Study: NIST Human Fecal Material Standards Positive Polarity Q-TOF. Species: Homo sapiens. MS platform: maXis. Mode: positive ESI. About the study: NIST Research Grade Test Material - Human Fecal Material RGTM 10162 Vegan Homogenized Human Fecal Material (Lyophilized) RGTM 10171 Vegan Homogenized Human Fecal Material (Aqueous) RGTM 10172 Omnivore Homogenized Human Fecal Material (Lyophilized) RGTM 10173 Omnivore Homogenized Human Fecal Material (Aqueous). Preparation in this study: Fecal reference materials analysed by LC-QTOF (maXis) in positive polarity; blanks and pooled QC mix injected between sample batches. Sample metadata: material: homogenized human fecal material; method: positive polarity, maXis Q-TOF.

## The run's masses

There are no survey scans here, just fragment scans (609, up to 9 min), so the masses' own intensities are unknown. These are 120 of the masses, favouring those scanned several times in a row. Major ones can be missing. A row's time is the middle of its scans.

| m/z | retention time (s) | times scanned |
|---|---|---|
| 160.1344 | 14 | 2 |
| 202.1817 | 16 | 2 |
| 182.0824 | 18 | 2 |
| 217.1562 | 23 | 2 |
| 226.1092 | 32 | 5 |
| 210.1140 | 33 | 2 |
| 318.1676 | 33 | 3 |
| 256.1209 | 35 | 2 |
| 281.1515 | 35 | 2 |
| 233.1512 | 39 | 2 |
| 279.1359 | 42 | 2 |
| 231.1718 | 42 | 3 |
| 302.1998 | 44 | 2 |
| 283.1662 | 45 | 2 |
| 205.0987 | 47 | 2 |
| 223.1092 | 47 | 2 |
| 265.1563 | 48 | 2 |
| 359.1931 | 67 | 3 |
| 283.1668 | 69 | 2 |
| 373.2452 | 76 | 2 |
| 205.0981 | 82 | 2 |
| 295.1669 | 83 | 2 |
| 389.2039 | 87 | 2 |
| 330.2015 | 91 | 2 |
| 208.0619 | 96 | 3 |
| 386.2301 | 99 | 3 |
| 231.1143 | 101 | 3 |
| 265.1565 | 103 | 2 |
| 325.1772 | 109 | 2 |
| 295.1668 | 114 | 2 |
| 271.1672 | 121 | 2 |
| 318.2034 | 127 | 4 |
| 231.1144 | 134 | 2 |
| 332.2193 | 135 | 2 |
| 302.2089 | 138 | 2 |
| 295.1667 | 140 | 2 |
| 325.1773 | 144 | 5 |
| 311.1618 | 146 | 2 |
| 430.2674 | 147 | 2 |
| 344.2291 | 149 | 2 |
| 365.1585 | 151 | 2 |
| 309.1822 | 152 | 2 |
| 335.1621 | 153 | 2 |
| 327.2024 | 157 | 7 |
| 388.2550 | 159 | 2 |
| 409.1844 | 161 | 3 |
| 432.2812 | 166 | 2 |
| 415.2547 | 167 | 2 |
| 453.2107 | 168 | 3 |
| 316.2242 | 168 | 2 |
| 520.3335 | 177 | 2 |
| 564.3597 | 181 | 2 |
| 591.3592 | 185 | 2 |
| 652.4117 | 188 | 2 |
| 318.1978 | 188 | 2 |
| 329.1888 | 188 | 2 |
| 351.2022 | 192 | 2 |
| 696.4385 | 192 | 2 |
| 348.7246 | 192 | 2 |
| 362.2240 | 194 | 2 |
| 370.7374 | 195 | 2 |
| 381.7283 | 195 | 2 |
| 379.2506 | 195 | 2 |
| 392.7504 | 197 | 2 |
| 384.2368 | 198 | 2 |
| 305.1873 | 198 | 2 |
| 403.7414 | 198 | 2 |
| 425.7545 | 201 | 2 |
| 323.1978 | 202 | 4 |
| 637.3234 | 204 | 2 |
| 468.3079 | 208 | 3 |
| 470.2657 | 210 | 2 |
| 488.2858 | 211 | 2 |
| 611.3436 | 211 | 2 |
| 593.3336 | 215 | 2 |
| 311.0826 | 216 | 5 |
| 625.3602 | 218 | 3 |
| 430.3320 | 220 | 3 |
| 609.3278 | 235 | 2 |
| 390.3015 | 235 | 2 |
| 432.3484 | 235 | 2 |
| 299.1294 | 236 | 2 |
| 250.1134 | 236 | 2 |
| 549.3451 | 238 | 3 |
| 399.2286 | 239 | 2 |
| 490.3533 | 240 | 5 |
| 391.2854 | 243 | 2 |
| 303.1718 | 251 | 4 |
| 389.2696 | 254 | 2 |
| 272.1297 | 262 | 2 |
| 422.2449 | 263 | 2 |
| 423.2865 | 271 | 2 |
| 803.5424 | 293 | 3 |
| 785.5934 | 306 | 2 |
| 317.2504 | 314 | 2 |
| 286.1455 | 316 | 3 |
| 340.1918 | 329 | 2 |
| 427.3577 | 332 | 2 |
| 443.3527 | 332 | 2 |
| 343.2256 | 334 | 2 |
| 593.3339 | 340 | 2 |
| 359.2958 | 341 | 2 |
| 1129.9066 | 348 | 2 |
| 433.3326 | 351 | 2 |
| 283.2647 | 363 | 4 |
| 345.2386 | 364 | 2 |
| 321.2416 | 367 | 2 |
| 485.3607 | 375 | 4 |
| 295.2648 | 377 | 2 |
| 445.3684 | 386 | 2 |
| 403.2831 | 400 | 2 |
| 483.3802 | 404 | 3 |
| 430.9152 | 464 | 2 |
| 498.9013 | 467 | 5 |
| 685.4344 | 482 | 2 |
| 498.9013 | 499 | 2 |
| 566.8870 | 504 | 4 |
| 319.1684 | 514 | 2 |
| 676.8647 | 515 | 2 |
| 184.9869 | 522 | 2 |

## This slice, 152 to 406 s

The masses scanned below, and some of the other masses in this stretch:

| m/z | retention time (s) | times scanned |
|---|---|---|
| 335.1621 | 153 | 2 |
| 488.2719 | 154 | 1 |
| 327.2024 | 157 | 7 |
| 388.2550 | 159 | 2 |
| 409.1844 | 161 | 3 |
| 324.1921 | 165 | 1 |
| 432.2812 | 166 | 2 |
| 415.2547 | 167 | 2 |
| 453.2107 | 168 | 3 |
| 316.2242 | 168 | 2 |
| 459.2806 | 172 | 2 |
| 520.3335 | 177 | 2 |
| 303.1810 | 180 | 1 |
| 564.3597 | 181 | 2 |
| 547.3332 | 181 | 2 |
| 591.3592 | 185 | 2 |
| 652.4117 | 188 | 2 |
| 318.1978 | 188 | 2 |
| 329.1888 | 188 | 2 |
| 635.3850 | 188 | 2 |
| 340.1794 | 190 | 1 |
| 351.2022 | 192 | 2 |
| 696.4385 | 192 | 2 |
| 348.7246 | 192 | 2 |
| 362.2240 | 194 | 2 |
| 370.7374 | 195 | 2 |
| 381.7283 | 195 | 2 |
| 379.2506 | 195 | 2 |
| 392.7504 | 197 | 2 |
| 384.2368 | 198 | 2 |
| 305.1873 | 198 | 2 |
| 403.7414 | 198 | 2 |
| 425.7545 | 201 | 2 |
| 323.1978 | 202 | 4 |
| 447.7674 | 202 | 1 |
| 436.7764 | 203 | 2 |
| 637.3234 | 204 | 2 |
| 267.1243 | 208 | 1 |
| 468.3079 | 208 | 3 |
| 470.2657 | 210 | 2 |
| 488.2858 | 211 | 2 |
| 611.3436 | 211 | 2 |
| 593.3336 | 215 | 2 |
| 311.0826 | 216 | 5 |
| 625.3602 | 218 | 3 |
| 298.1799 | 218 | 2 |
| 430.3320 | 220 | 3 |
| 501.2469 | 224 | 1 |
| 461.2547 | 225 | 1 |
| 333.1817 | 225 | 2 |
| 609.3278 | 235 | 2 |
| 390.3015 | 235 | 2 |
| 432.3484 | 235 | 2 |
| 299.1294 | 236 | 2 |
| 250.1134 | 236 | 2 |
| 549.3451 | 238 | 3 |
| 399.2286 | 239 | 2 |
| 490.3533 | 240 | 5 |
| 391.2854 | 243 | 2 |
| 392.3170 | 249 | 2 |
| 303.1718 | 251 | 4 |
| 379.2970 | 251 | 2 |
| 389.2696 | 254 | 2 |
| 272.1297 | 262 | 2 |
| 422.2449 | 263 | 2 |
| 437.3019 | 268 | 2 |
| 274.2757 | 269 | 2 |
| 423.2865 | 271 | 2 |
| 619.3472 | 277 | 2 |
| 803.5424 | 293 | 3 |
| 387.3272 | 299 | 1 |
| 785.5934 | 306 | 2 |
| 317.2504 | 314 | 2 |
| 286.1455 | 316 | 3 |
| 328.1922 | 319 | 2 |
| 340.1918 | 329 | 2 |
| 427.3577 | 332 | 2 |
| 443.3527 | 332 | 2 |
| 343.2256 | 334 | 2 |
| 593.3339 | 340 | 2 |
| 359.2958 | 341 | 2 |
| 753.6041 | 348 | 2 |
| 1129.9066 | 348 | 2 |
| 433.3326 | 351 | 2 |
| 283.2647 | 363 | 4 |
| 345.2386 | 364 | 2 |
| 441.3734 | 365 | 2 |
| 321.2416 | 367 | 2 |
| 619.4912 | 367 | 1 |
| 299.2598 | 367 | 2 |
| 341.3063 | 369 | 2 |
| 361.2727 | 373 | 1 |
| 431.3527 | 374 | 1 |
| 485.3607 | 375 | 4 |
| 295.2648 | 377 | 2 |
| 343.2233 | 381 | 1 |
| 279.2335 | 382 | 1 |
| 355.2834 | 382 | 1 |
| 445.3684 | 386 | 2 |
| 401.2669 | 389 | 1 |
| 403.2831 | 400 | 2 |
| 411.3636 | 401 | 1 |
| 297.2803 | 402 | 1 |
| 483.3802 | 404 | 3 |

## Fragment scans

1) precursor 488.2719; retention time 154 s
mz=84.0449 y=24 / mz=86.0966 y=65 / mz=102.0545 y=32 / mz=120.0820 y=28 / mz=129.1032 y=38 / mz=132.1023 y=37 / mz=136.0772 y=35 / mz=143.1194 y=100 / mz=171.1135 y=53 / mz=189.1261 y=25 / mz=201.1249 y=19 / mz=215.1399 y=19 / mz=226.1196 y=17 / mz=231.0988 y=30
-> Likely formula C21H37N5O8 ([M+H]+, ion C21H38N5O8+).
Peak assignments: 231.0988 = C9H15N2O5+; 226.1196 = C10H16N3O3+; 215.1399 = C10H19N2O3+; 201.1249 = C9H17N2O3+; 171.1135 = C8H15N2O2+; 143.1194 = C7H15N2O+; 136.0772 = C8H10NO+; 132.1023 = C6H14NO2+; 129.1032 = C6H13N2O+; 120.0820 = C8H10N+; 102.0545 = C4H8NO2+; 86.0966 = C5H12N+; 84.0449 = C4H6NO+

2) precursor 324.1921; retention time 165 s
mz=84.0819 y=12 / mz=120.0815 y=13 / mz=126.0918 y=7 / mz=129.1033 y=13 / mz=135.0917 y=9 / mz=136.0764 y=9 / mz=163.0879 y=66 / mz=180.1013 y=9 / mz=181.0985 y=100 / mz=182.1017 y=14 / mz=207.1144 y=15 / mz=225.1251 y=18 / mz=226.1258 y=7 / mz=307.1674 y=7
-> Tentative composition C14H27N3NaO4+. This spectrum alone may not be enough to confirm it.
Peak assignments: 225.1251 = C11H17N2O3+; 207.1144 = C11H15N2O2+; 163.0879 = C9H11N2O+; 136.0764 = C8H10NO+; 135.0917 = C8H11N2+; 129.1033 = C6H13N2O+ (C8H14NNaO3 lost); 126.0918 = C7H12NO+ (C7H15N2NaO3 lost); 120.0815 = C8H10N+; 84.0819 = C5H10N+

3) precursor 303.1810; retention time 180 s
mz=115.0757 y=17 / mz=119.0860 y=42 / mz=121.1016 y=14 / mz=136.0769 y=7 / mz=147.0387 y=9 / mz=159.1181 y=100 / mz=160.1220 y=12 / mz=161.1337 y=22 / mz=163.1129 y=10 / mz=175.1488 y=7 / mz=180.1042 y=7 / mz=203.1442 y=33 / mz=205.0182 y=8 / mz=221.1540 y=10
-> Tentative composition C15H27O6+.
Peak assignments: 221.1540 = C14H21O2+; 203.1442 = C14H19O+; 175.1488 = C13H19+; 163.1129 = C11H15O+; 161.1337 = C12H17+; 159.1181 = C12H15+; 121.1016 = C9H13+ (C6H14O6 lost); 119.0860 = C9H11+; 115.0757 = C6H11O2+ (C9H16O4 lost)

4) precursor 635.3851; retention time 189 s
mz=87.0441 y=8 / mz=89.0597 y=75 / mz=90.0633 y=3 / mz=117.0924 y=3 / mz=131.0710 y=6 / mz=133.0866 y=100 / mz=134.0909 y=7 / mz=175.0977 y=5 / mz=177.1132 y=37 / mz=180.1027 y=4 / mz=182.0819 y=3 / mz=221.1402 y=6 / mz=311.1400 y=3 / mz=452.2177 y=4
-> Likely HO-PEG14-OH, OCCOCCOCCOCCOCCOCCOCCOCCOCCOCCOCCOCCOCCOCCO (C28H58O15, [M+H]+). Class: Organooxygen compounds.
Ranked candidates for C28H58O15 [M+H]+: 80% HO-PEG14-OH, OCCOCCOCCOCCOCCOCCOCCOCCOCCOCCOCCOCCOCCOCCO; 20% not listed
Peak assignments: 221.1402 = C10H21O5+ (*CCOCCOCCOCCOCCO); 177.1132 = C8H17O4+ (*CCOCCOCCOCCO); 175.0977 = C8H15O4+; 133.0866 = C6H13O3+ (*CCOCCOCCO); 131.0710 = C6H11O3+; 89.0597 = C4H9O2+ (*CCOCCO); 87.0441 = C4H7O2+

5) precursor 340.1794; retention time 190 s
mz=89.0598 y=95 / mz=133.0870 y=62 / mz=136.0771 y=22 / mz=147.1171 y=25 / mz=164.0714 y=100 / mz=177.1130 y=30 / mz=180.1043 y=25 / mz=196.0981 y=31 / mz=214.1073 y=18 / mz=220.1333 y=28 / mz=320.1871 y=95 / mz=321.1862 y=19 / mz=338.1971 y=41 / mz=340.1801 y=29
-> Likely metal adduct ion.

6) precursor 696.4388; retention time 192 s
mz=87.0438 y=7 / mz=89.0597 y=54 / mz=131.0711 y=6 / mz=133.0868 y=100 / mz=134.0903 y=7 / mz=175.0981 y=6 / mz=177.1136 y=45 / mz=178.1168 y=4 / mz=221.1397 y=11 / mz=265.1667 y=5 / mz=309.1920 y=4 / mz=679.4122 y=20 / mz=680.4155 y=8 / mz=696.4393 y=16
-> Likely HO-PEG15-OH, OCCOCCOCCOCCOCCOCCOCCOCCOCCOCCOCCOCCOCCOCCOCCO (C30H62O16, [M+NH4]+). Class: Organooxygen compounds.
Ranked candidates for C30H62O16 [M+NH4]+: 76% HO-PEG15-OH, OCCOCCOCCOCCOCCOCCOCCOCCOCCOCCOCCOCCOCCOCCOCCO; 24% not listed
Peak assignments: 696.4393 = C30H66NO16+ (precursor); 679.4122 = C30H63O16+ (NH3 lost); 265.1667 = C12H25O6+ (*CCOCCOCCOCCOCCOCCO); 221.1397 = C10H21O5+ (*CCOCCOCCOCCOCCO); 177.1136 = C8H17O4+ (*CCOCCOCCOCCO); 175.0981 = C8H15O4+; 133.0868 = C6H13O3+ (*CCOCCOCCO); 131.0711 = C6H11O3+; 89.0597 = C4H9O2+ (*CCOCCO); 87.0438 = C4H7O2+

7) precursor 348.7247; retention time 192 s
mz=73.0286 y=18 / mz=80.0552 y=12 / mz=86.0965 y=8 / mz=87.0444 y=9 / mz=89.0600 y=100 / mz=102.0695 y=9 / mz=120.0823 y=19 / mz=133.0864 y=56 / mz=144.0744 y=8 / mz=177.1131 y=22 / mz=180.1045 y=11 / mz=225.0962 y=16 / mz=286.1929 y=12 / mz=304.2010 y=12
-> Small ions: 120.0823 C8H10N+, 89.0600 C4H9O2+, 87.0444 C4H7O2+, 86.0965 C5H12N+, 73.0286 C3H5O2+.

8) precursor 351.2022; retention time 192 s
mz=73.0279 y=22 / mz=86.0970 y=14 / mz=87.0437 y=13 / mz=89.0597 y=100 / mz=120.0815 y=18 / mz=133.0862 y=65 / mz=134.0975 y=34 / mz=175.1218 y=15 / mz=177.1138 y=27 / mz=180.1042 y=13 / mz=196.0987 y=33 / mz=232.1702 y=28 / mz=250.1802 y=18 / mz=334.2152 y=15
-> Small ions: 134.0975 C9H12N+, 120.0815 C8H10N+, 89.0597 C4H9O2+, 87.0437 C4H7O2+, 86.0970 C5H12N+, 73.0279 C3H5O2+.

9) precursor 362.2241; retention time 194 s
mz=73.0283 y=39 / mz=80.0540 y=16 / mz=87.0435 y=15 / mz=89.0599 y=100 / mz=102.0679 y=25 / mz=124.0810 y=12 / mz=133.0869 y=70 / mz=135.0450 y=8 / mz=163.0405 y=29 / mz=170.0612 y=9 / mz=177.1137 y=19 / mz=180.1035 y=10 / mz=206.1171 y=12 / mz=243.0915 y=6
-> Small ions: 89.0599 C4H9O2+, 87.0435 C4H7O2+, 73.0283 C3H5O2+.

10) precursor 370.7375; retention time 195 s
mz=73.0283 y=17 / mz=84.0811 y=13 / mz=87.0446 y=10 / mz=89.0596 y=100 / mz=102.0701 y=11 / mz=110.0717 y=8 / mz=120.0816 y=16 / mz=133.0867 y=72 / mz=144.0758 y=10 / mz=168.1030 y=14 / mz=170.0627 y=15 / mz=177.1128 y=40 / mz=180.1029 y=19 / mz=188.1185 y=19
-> Small ions: 120.0816 C8H10N+, 89.0596 C4H9O2+, 87.0446 C4H7O2+, 84.0811 C5H10N+, 73.0283 C3H5O2+.

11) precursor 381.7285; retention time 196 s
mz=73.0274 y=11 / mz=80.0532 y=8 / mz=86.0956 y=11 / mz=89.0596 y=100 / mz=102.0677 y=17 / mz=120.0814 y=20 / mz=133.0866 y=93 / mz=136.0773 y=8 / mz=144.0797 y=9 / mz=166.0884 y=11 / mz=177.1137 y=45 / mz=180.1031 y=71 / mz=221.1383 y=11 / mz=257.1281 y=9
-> Small ions: 136.0773 C8H10NO+, 120.0814 C8H10N+, 89.0596 C4H9O2+, 86.0956 C5H12N+, 73.0274 C3H5O2+.

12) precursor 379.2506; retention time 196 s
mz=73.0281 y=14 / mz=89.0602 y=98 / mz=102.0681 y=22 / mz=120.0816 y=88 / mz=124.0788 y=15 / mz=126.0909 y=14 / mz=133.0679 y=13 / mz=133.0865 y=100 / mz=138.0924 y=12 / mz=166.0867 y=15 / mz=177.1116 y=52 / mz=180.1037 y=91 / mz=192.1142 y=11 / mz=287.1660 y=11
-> Small ions: 120.0816 C8H10N+, 89.0602 C4H9O2+, 73.0281 C3H5O2+.

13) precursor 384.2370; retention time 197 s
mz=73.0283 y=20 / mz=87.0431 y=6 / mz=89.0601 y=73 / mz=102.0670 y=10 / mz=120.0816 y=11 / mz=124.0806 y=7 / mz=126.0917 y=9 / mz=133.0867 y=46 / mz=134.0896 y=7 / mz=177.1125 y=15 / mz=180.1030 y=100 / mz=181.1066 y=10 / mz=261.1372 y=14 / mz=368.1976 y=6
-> Small ions: 120.0816 C8H10N+, 89.0601 C4H9O2+, 87.0431 C4H7O2+, 73.0283 C3H5O2+.

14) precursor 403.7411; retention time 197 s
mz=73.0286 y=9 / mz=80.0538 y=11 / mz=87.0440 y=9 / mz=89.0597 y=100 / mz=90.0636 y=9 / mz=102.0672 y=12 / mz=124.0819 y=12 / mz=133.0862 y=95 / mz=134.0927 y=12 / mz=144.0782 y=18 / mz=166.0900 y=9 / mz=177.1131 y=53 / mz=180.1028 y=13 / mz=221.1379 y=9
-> Small ions: 89.0597 C4H9O2+, 87.0440 C4H7O2+, 73.0286 C3H5O2+.

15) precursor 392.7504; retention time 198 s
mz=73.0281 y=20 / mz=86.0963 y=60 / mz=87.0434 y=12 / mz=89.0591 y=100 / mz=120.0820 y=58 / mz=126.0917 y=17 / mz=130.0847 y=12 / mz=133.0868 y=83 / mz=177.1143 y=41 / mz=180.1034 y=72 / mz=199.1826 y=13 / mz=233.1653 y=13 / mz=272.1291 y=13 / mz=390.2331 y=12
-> Small ions: 120.0820 C8H10N+, 89.0591 C4H9O2+, 87.0434 C4H7O2+, 86.0963 C5H12N+, 73.0281 C3H5O2+.

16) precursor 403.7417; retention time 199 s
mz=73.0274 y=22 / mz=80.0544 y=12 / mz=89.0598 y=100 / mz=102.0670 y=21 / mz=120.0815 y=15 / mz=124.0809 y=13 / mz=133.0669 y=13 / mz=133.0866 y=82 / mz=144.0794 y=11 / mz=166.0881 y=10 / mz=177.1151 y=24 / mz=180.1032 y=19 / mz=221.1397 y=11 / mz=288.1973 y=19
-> Small ions: 120.0815 C8H10N+, 89.0598 C4H9O2+, 73.0274 C3H5O2+.

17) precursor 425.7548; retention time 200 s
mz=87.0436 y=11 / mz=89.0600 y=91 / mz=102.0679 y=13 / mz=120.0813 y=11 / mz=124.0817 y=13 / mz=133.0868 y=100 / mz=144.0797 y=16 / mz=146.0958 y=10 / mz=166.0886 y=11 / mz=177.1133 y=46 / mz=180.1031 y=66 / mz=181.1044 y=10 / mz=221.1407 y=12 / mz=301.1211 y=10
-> Small ions: 120.0813 C8H10N+, 89.0600 C4H9O2+, 87.0436 C4H7O2+.

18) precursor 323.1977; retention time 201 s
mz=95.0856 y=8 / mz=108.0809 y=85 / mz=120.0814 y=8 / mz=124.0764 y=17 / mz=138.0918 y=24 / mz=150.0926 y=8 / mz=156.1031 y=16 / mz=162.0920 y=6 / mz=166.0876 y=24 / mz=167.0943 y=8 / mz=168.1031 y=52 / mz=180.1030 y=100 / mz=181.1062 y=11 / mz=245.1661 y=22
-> Tentative composition C17H27N2O4+.
Peak assignments: 245.1661 = C15H21N2O+ (C2H6O3 lost); 180.1030 = C10H14NO2+ (C7H13NO2 lost); 168.1031 = C9H14NO2+ (C8H13NO2 lost); 166.0876 = C9H12NO2+ (C8H15NO2 lost); 162.0920 = C10H12NO+ (C7H15NO3 lost); 156.1031 = C8H14NO2+ (C9H13NO2 lost); 150.0926 = C9H12NO+ (C8H15NO3 lost); 138.0918 = C8H12NO+ (C9H15NO3 lost); 124.0764 = C7H10NO+ (C10H17NO3 lost); 120.0814 = C8H10N+; 108.0809 = C7H10N+; 95.0856 = C7H11+

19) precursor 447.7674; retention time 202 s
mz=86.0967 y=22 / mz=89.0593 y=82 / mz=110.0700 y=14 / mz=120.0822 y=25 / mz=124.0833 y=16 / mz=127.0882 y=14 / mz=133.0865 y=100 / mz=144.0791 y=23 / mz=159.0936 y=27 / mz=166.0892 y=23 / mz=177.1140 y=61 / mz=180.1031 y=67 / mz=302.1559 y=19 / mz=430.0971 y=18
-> Small ions: 127.0882 C6H11N2O+, 120.0822 C8H10N+, 89.0593 C4H9O2+, 86.0967 C5H12N+.

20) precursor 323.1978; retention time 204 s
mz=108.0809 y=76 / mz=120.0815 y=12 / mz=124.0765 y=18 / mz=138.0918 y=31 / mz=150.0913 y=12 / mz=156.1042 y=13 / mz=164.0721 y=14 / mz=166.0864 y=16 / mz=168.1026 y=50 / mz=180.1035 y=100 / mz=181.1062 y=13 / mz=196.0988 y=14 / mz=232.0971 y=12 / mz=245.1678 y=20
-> Tentative composition C17H27N2O4+. This ion alone may not settle the call.
Peak assignments: 245.1678 = C15H21N2O+ (C2H6O3 lost); 196.0988 = C10H14NO3+ (C7H13NO lost); 180.1035 = C10H14NO2+ (C7H13NO2 lost); 168.1026 = C9H14NO2+ (C8H13NO2 lost); 166.0864 = C9H12NO2+ (C8H15NO2 lost); 164.0721 = C9H10NO2+ (C8H17NO2 lost); 150.0913 = C9H12NO+ (C8H15NO3 lost); 138.0918 = C8H12NO+ (C9H15NO3 lost); 124.0765 = C7H10NO+ (C10H17NO3 lost); 120.0815 = C8H10N+; 108.0809 = C7H10N+

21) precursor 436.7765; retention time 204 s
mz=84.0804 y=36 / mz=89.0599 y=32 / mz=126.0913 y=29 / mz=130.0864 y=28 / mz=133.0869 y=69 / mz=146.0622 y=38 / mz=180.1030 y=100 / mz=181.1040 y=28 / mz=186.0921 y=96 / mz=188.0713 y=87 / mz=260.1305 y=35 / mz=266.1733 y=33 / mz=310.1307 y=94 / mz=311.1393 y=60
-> Small ions: 89.0599 C4H9O2+, 84.0804 C5H10N+.

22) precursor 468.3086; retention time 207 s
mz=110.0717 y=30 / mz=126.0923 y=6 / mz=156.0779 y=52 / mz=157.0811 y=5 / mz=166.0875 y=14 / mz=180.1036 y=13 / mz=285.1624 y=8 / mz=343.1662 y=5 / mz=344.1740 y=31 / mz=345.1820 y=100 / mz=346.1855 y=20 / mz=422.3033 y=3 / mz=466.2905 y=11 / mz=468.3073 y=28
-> Tentative composition C24H42N3O6+. This scan alone may not settle the call. Some main peaks are unassigned, so the spectrum may be mixed.

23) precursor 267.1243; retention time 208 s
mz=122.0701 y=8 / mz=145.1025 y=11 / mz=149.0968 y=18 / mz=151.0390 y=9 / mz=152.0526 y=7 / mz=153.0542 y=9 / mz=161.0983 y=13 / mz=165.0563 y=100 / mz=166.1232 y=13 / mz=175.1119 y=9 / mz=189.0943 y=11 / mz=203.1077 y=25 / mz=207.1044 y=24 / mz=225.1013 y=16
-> Likely formula C14H18O5 ([M+H]+, ion C14H19O5+).
Ranked candidates for C14H18O5 [M+H]+: 22% 6-(2,5-dimethoxyphenyl)-6-oxohexanoic acid, COc1ccc(OC)c(C(=O)CCCCC(=O)O)c1; 78% not listed
Peak assignments: 207.1044 = C12H15O3+ (C2H4O2 lost); 203.1077 = C13H15O2+ (CH2O2 + H2O lost); 175.1119 = C12H15O+ (C2H4O4 lost); 165.0563 = C9H9O3+ (C5H10O2 lost); 161.0983 = C11H13O+ (C3H6O4 lost); 153.0542 = C8H9O3+ (C6H10O2 lost); 151.0390 = C8H7O3+ (C6H12O2 lost); 149.0968 = C10H13O+ (C4H6O4 lost); 145.1025 = C11H13+ (C3H6O5 lost)

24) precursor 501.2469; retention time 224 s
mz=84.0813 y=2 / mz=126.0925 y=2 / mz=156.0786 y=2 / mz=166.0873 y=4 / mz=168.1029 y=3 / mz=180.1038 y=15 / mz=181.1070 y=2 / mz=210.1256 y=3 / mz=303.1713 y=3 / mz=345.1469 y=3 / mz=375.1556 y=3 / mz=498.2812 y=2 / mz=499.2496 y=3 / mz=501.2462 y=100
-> Small ions: 84.0813 C5H10N+.

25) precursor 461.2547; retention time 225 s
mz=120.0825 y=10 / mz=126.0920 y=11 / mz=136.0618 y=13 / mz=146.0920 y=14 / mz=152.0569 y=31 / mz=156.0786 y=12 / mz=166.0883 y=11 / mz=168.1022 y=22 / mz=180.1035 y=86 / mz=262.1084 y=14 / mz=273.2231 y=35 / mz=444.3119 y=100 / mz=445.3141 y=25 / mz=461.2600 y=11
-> Small ions: 146.0920 C5H12N3O2+, 120.0825 C8H10N+.

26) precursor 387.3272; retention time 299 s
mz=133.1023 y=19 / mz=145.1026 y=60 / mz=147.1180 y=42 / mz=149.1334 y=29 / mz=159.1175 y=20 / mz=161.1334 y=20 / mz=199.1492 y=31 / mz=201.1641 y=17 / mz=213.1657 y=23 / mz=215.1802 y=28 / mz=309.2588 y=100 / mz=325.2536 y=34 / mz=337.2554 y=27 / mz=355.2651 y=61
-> Small ions: 161.1334 C12H17+, 159.1175 C12H15+, 149.1334 C11H17+, 147.1180 C11H15+, 145.1026 C11H13+, 133.1023 C10H13+.

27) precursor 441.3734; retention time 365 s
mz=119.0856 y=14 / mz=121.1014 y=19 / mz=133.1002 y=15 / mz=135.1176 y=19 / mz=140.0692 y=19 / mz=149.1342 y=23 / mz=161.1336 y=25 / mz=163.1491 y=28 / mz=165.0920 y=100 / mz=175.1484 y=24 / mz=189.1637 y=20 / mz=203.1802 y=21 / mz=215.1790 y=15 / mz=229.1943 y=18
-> Likely formula C30H48O2 ([M+H]+, ion C30H49O2+). Class: Prenol lipids. This scan alone may not settle the call.
Ranked candidates for C30H48O2 [M+H]+: 44% Soyaspongenol C, CC1(C)C=CC2(C)CCC3(C)C(=CCC4C5(C)CCC(O)C(C)(CO)C5CCC43C)C2C1; 9% Canophyllal, CC1C(=O)CCC2C1(C)CCC1C2(C)CCC2(C)C3CC(C)(C)CCC3(C=O)CCC12C; 47% not listed
Peak assignments: 229.1943 = C17H25+; 215.1790 = C16H23+; 203.1802 = C15H23+; 189.1637 = C14H21+; 175.1484 = C13H19+; 165.0920 = C10H13O2+; 163.1491 = C12H19+; 161.1336 = C12H17+; 149.1342 = C11H17+; 135.1176 = C10H15+; 121.1014 = C9H13+; 119.0856 = C9H11+

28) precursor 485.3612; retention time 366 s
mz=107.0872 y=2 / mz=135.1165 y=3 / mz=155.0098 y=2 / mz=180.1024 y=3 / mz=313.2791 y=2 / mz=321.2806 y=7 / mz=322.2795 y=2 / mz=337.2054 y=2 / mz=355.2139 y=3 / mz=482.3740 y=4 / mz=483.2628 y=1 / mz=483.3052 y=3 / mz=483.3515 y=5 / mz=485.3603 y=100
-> Small ions: 107.0872 C8H11+.

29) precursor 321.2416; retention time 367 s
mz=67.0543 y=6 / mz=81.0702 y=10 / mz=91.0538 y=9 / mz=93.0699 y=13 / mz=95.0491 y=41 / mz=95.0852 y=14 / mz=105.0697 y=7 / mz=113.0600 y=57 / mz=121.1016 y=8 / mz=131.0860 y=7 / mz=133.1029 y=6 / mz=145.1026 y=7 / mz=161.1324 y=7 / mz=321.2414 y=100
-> Tentatively 10-Oxooctadecanoic acid, CCCCCCCCC(=O)CCCCCCCCC(=O)O (C18H34O3, [M+Na]+). Class: Fatty Acyls. This ion alone may not settle the call.
Peak assignments: 321.2414 = C18H34NaO3+ (precursor); 161.1324 = C12H17+; 145.1026 = C11H13+; 133.1029 = C10H13+; 131.0860 = C10H11+; 121.1016 = C9H13+; 113.0600 = C6H9O2+; 105.0697 = C8H9+; 95.0852 = C7H11+; 95.0491 = C6H7O+; 93.0699 = C7H9+; 91.0538 = C7H7+; 81.0702 = C6H9+; 67.0543 = C5H7+

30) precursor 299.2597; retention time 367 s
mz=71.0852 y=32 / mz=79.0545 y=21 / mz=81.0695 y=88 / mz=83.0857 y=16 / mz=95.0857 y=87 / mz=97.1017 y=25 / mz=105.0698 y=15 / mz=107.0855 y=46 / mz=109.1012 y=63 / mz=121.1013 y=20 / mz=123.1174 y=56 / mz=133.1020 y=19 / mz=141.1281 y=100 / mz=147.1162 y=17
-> Comes out with scan 29, and together they fit one molecule, C18H34O3, as [M+Na]+ there and [M+H]+ here. Tentatively 10-Oxooctadecanoic acid, CCCCCCCCC(=O)CCCCCCCCC(=O)O (C18H34O3, [M+H]+). Class: Fatty Acyls.
Ranked candidates for C18H34O3 [M+H]+: 65% 10-Oxooctadecanoic acid, CCCCCCCCC(=O)CCCCCCCCC(=O)O; 35% not listed
Peak assignments: 147.1162 = C11H15+; 141.1281 = C9H17O+ (C9H18O2 lost); 133.1020 = C10H13+; 123.1174 = C9H15+ (C9H20O3 lost); 121.1013 = C9H13+; 109.1012 = C8H13+ (C10H22O3 lost); 107.0855 = C8H11+; 105.0698 = C8H9+; 97.1017 = C7H13+; 95.0857 = C7H11+; 83.0857 = C6H11+; 81.0695 = C6H9+; 79.0545 = C6H7+; 71.0852 = C5H11+

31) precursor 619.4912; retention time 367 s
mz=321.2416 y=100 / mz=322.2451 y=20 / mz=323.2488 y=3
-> Comes out with scan 29, and together they fit one molecule, C18H34O3, as [M+Na]+ there and [2M+Na]+ here. That would make the ion C36H68NaO6+.

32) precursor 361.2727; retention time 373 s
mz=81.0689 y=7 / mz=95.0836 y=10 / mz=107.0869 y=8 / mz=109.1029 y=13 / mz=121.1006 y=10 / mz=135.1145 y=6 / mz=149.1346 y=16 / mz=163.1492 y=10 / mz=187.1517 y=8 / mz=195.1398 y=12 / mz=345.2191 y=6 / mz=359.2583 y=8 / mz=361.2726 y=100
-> Tentative composition C21H38NaO3+. This ion alone may not settle the call.
Peak assignments: 361.2726 = C21H38NaO3+ (precursor); 195.1398 = C12H19O2+ (C9H19NaO lost); 163.1492 = C12H19+ (C9H19NaO3 lost); 149.1346 = C11H17+; 109.1029 = C8H13+; 107.0869 = C8H11+

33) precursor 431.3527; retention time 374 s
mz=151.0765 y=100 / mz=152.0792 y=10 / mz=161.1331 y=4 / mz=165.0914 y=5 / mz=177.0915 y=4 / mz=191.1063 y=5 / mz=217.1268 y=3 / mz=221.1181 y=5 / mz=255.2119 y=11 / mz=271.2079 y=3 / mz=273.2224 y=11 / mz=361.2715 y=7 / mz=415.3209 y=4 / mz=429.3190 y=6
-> Likely formula C28H46O3 ([M+H]+, ion C28H47O3+). Class: Prenol lipids.
Ranked candidates for C28H46O3 [M+H]+: 8% Cc1c(O)cc2c(c1C)OC(C)(C(=O)CCC(C)CCCC(C)CCCC(C)C)CC2 (in silico); 4% Cc1c(O)cc2c(c1C)OC(C)(CCCC(C)CCCC(C)CCCC(C)C)CC2=O; 88% not listed
Peak assignments: 273.2224 = C19H29O+ (C9H18O2 lost); 255.2119 = C19H27+ (C9H20O3 lost); 221.1181 = C13H17O3+; 191.1063 = C12H15O2+; 177.0915 = C11H13O2+; 165.0914 = C10H13O2+; 161.1331 = C12H17+; 151.0765 = C9H11O2+

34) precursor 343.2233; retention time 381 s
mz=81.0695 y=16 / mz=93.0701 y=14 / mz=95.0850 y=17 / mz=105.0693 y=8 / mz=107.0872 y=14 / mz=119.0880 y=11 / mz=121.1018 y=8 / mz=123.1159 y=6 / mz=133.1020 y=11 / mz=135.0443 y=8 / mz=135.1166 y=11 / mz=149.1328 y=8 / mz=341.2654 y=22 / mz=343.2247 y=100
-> Small ions: 133.1020 C10H13+, 121.1018 C9H13+, 107.0872 C8H11+.

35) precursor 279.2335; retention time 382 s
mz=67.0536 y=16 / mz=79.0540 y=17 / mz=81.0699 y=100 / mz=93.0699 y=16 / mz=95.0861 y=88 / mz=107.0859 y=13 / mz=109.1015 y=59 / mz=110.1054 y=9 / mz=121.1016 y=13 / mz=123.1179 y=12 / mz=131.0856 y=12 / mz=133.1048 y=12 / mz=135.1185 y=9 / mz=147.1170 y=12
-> Probably FA 18:3, C18H30O2, as [M+H]+.
Peak assignments: 147.1170 = C11H15+ (C7H16O2 lost); 135.1185 = C10H15+ (C8H16O2 lost); 131.0856 = C10H11+; 123.1179 = C9H15+ (C9H16O2 lost); 121.1016 = C9H13+ (C9H18O2 lost); 109.1015 = C8H13+ (C10H18O2 lost); 107.0859 = C8H11+ (C10H20O2 lost); 95.0861 = C7H11+ (C11H20O2 lost); 93.0699 = C7H9+ (C11H22O2 lost); 81.0699 = C6H9+ (C12H22O2 lost); 79.0540 = C6H7+; 67.0536 = C5H7+

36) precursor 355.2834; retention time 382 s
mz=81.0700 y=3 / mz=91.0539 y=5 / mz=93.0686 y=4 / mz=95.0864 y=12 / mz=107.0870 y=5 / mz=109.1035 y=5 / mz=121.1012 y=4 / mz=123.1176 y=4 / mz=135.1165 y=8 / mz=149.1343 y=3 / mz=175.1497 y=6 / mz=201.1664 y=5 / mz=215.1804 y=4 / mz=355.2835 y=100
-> Tentative composition C21H39O4+. This scan alone may not settle the call.
Peak assignments: 355.2835 = C21H39O4+ (precursor); 175.1497 = C13H19+; 149.1343 = C11H17+; 135.1165 = C10H15+; 123.1176 = C9H15+; 121.1012 = C9H13+; 107.0870 = C8H11+; 95.0864 = C7H11+; 91.0539 = C7H7+; 81.0700 = C6H9+

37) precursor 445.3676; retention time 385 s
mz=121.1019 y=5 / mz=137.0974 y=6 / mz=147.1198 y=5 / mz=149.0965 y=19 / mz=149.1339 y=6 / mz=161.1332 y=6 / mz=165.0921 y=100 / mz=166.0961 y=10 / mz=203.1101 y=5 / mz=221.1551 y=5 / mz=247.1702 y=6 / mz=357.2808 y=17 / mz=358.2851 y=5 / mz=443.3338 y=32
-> Likely formula C29H48O3 ([M+H]+, ion C29H49O3+). Class: Prenol lipids. This scan alone may not settle the call.
Ranked candidates for C29H48O3 [M+H]+: 8% Cc1c(C)c2c(c(C)c1O)CCC(C)(CCCC(C)CCCC(C)CCCC(C)C=O)O2 (in silico); 4% Cc1c(C)c2c(c(C)c1O)CCC(C)(CCCC(C)CCCC(C)CCCC1(C)CO1)O2 (in silico); 3% Cc1c(C)c2c(c(C)c1O)CC(=O)C(C)(CCCC(C)CCCC(C)CCCC(C)C)O2; 85% not listed
Peak assignments: 357.2808 = C24H37O2+ (C5H12O lost); 247.1702 = C16H23O2+ (C13H26O lost); 221.1551 = C14H21O2+; 165.0921 = C10H13O2+; 161.1332 = C12H17+; 149.1339 = C11H17+; 149.0965 = C10H13O+; 137.0974 = C9H13O+; 121.1019 = C9H13+

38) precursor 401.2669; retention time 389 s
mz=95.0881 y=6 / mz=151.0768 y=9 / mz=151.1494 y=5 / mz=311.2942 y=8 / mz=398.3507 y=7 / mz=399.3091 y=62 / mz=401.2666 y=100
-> Tentative composition C23H38NaO4+. This ion alone may not settle the call.

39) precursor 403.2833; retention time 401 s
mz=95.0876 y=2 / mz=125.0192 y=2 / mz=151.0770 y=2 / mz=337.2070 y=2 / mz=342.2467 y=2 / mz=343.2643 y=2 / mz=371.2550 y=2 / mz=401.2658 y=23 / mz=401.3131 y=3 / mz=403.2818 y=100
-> Tentative composition C23H40NaO4+. This scan alone may not settle the call.

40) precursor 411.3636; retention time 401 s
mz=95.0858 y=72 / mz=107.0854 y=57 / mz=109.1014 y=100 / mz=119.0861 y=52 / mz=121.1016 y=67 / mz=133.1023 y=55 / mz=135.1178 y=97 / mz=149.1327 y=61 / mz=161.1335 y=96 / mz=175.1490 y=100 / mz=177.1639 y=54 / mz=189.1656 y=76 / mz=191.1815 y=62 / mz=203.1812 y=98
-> Likely formula C29H46O ([M+H]+, ion C29H47O+). Class: Prenol lipids.
Ranked candidates for C29H46O [M+H]+: 29% CC1(C)CCC2CCC3(C)C(=CCC4C5(C)CCC(=O)C(C)(C)C5CCC43C)C2C1; 3% CC1CCC2(C)CCC3(C)C(=CCC4C5(C)CCC(=O)C(C)C5CCC43C)C2C1C; 68% not listed
Peak assignments: 203.1812 = C15H23+; 191.1815 = C14H23+; 189.1656 = C14H21+; 177.1639 = C13H21+; 175.1490 = C13H19+; 161.1335 = C12H17+; 149.1327 = C11H17+; 135.1178 = C10H15+; 133.1023 = C10H13+; 121.1016 = C9H13+; 119.0861 = C9H11+; 109.1014 = C8H13+; 107.0854 = C8H11+; 95.0858 = C7H11+

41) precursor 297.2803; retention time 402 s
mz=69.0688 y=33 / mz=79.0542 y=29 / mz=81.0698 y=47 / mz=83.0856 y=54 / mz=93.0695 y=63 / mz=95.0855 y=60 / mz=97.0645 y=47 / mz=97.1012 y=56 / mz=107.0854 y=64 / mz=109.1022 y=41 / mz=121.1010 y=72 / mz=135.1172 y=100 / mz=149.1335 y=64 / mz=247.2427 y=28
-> Likely formula C19H36O2 ([M+H]+, ion C19H37O2+). Class: Fatty Acyls.
Peak assignments: 247.2427 = C18H31+; 149.1335 = C11H17+; 135.1172 = C10H15+; 121.1010 = C9H13+; 109.1022 = C8H13+ (C11H24O2 lost); 107.0854 = C8H11+; 97.1012 = C7H13+; 97.0645 = C6H9O+; 95.0855 = C7H11+; 93.0695 = C7H9+; 83.0856 = C6H11+; 81.0698 = C6H9+; 79.0542 = C6H7+; 69.0688 = C5H9+

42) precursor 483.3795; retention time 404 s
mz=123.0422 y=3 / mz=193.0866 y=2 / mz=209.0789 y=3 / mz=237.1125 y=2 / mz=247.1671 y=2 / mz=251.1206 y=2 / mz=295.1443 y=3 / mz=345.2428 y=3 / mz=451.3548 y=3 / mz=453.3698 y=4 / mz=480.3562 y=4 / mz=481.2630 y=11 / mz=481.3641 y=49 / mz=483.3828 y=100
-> Tentative composition C30H52NaO3+. This scan alone may not settle the call.

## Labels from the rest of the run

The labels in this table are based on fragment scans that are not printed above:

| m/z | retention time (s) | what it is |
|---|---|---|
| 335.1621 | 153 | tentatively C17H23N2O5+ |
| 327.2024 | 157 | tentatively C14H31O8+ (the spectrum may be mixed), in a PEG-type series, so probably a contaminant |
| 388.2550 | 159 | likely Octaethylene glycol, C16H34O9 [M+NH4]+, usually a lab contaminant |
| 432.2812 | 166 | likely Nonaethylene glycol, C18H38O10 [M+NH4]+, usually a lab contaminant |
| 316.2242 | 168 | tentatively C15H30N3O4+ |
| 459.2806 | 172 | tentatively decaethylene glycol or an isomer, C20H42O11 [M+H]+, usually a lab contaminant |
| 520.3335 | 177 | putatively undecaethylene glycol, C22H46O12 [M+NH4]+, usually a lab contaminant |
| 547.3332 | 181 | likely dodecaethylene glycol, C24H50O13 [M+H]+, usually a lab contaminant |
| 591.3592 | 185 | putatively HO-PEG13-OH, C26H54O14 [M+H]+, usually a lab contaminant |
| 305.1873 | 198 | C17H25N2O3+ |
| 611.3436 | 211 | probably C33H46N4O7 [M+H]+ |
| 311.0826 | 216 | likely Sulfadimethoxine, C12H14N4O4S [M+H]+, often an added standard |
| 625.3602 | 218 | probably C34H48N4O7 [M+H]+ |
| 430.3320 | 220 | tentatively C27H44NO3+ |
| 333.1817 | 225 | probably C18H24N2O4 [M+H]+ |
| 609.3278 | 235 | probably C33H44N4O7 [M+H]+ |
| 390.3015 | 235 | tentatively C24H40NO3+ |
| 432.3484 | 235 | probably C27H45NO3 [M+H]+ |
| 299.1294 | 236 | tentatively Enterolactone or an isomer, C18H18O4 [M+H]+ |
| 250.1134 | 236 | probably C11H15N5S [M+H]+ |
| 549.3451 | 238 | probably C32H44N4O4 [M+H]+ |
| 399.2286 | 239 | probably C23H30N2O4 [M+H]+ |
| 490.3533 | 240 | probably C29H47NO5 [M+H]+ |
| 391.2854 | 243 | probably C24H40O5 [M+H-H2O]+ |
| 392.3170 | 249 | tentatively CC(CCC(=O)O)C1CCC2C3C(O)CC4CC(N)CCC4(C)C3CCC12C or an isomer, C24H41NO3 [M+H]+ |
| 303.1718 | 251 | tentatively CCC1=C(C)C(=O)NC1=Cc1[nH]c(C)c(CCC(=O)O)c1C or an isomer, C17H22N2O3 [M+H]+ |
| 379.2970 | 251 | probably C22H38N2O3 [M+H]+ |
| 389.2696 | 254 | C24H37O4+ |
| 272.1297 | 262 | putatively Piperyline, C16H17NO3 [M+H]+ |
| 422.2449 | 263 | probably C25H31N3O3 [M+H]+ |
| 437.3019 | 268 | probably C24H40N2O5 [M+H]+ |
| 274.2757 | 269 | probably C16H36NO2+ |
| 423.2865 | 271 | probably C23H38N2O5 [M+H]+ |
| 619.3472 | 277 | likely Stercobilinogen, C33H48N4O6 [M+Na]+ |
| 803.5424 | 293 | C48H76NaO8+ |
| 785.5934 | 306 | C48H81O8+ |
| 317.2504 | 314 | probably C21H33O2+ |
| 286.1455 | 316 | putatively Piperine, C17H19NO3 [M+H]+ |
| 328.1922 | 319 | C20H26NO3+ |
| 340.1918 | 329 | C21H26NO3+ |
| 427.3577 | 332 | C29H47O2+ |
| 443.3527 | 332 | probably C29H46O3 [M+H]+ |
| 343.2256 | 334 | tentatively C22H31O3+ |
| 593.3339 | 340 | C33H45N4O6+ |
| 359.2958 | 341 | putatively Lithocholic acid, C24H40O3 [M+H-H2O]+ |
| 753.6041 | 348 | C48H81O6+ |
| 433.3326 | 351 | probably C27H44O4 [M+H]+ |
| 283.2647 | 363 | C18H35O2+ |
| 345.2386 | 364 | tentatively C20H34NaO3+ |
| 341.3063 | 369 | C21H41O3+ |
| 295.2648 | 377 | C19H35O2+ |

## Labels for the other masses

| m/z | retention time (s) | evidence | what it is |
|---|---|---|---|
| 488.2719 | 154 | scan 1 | probably C21H37N5O8 [M+H]+ |
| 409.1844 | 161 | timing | probably [M+K]+ of the molecule that gives 388.2550 (likely Octaethylene glycol), usually a lab contaminant |
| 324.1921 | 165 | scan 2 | tentatively C14H27N3NaO4+ |
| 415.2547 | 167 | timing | probably [M+H]+ of the molecule that gives 432.2812 (likely Nonaethylene glycol), usually a lab contaminant |
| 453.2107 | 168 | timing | probably [M+K]+ of the molecule that gives 432.2812 (likely Nonaethylene glycol), usually a lab contaminant |
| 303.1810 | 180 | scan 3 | tentatively C15H27O6+ |
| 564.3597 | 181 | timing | probably [M+NH4]+ of the molecule that gives 547.3332 (likely dodecaethylene glycol), usually a lab contaminant |
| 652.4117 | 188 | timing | probably [M+NH4]+ of the molecule that gives 635.3850 (likely HO-PEG14-OH), usually a lab contaminant |
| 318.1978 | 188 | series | likely an ethoxylated polymer, in a series with steps of C2H4O |
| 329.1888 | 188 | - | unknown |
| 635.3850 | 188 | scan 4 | likely HO-PEG14-OH, C28H58O15 [M+H]+, usually a lab contaminant |
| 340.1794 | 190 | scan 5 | probably a metal adduct ion |
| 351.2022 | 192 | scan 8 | unknown |
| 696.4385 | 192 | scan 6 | likely HO-PEG15-OH, C30H62O16 [M+NH4]+, usually a lab contaminant |
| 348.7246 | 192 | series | likely an ethoxylated polymer, in a series with steps of C2H4O |
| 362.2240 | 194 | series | likely an ethoxylated polymer, in a series with steps of C2H4O |
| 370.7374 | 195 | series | likely an ethoxylated polymer, in a series with steps of C2H4O |
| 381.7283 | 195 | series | likely an ethoxylated polymer, in a series with steps of C2H4O |
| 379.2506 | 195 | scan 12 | unknown |
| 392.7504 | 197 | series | likely an ethoxylated polymer, in a series with steps of C2H4O |
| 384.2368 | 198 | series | likely an ethoxylated polymer, in a series with steps of C2H4O |
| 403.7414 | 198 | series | likely an ethoxylated polymer, in a series with steps of C2H4O |
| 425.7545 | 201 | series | likely an ethoxylated polymer, in a series with steps of C2H4O |
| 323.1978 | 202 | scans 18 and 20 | tentatively C17H27N2O4+ |
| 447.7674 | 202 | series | likely an ethoxylated polymer, in a series with steps of C2H4O |
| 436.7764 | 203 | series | likely an ethoxylated polymer, in a series with steps of C2H4O |
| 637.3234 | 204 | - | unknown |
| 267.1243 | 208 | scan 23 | probably C14H18O5 [M+H]+ |
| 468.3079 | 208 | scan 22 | tentatively C24H42N3O6+ (the spectrum may be mixed) |
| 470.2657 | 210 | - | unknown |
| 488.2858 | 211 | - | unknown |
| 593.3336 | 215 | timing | probably [M+H-H2O]+ of the molecule that gives 611.3436 (C33H46N4O7) |
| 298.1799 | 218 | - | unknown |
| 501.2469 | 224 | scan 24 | unknown |
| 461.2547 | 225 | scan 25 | unknown |
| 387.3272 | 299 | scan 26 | unknown |
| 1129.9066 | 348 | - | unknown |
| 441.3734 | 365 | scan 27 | probably C30H48O2 [M+H]+ |
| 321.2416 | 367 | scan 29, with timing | probably [M+Na]+ of the molecule that gives 299.2598 (tentatively 10-Oxooctadecanoic acid) |
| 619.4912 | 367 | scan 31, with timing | probably [2M+Na]+ of the molecule that gives 299.2598 (tentatively 10-Oxooctadecanoic acid) |
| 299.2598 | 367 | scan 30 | tentatively 10-Oxooctadecanoic acid, C18H34O3 [M+H]+ |
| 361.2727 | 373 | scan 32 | tentatively C21H38NaO3+ |
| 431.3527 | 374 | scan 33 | probably C28H46O3 [M+H]+ |
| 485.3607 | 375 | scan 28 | unknown |
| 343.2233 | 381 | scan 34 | unknown |
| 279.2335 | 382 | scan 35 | likely FA 18:3, C18H30O2 [M+H]+ |
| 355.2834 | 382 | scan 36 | tentatively C21H39O4+ |
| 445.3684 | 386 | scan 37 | probably C29H48O3 [M+H]+ |
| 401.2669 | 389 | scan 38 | tentatively C23H38NaO4+ |
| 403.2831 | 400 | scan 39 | tentatively C23H40NaO4+ |
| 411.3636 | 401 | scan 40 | probably C29H46O [M+H]+ |
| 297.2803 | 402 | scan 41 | probably C19H36O2 [M+H]+ |
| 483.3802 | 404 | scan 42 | tentatively C30H52NaO3+ |

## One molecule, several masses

- At 159 s, 2 masses probably come from one molecule, likely Octaethylene glycol (C16H34O9), usually a lab contaminant: 388.2550 [M+NH4]+ and 409.1844 [M+K]+.
- At 166 s, 3 masses probably come from one molecule, likely Nonaethylene glycol (C18H38O10), usually a lab contaminant: 432.2812 [M+NH4]+, 415.2547 [M+H]+ and 453.2107 [M+K]+.
- At 181 s, 2 masses probably come from one molecule, likely dodecaethylene glycol (C24H50O13), usually a lab contaminant: 547.3332 [M+H]+ and 564.3597 [M+NH4]+.
- At 188 s, 2 masses probably come from one molecule, likely HO-PEG14-OH (C28H58O15), usually a lab contaminant: 635.3850 [M+H]+ and 652.4117 [M+NH4]+.
- At 211 s, 2 masses probably come from one molecule, C33H46N4O7: 611.3436 [M+H]+ and 593.3336 [M+H-H2O]+.
- At 367 s, 3 masses probably come from one molecule, tentatively 10-Oxooctadecanoic acid (C18H34O3): 299.2598 [M+H]+, 321.2416 [M+Na]+ and 619.4912 [2M+Na]+.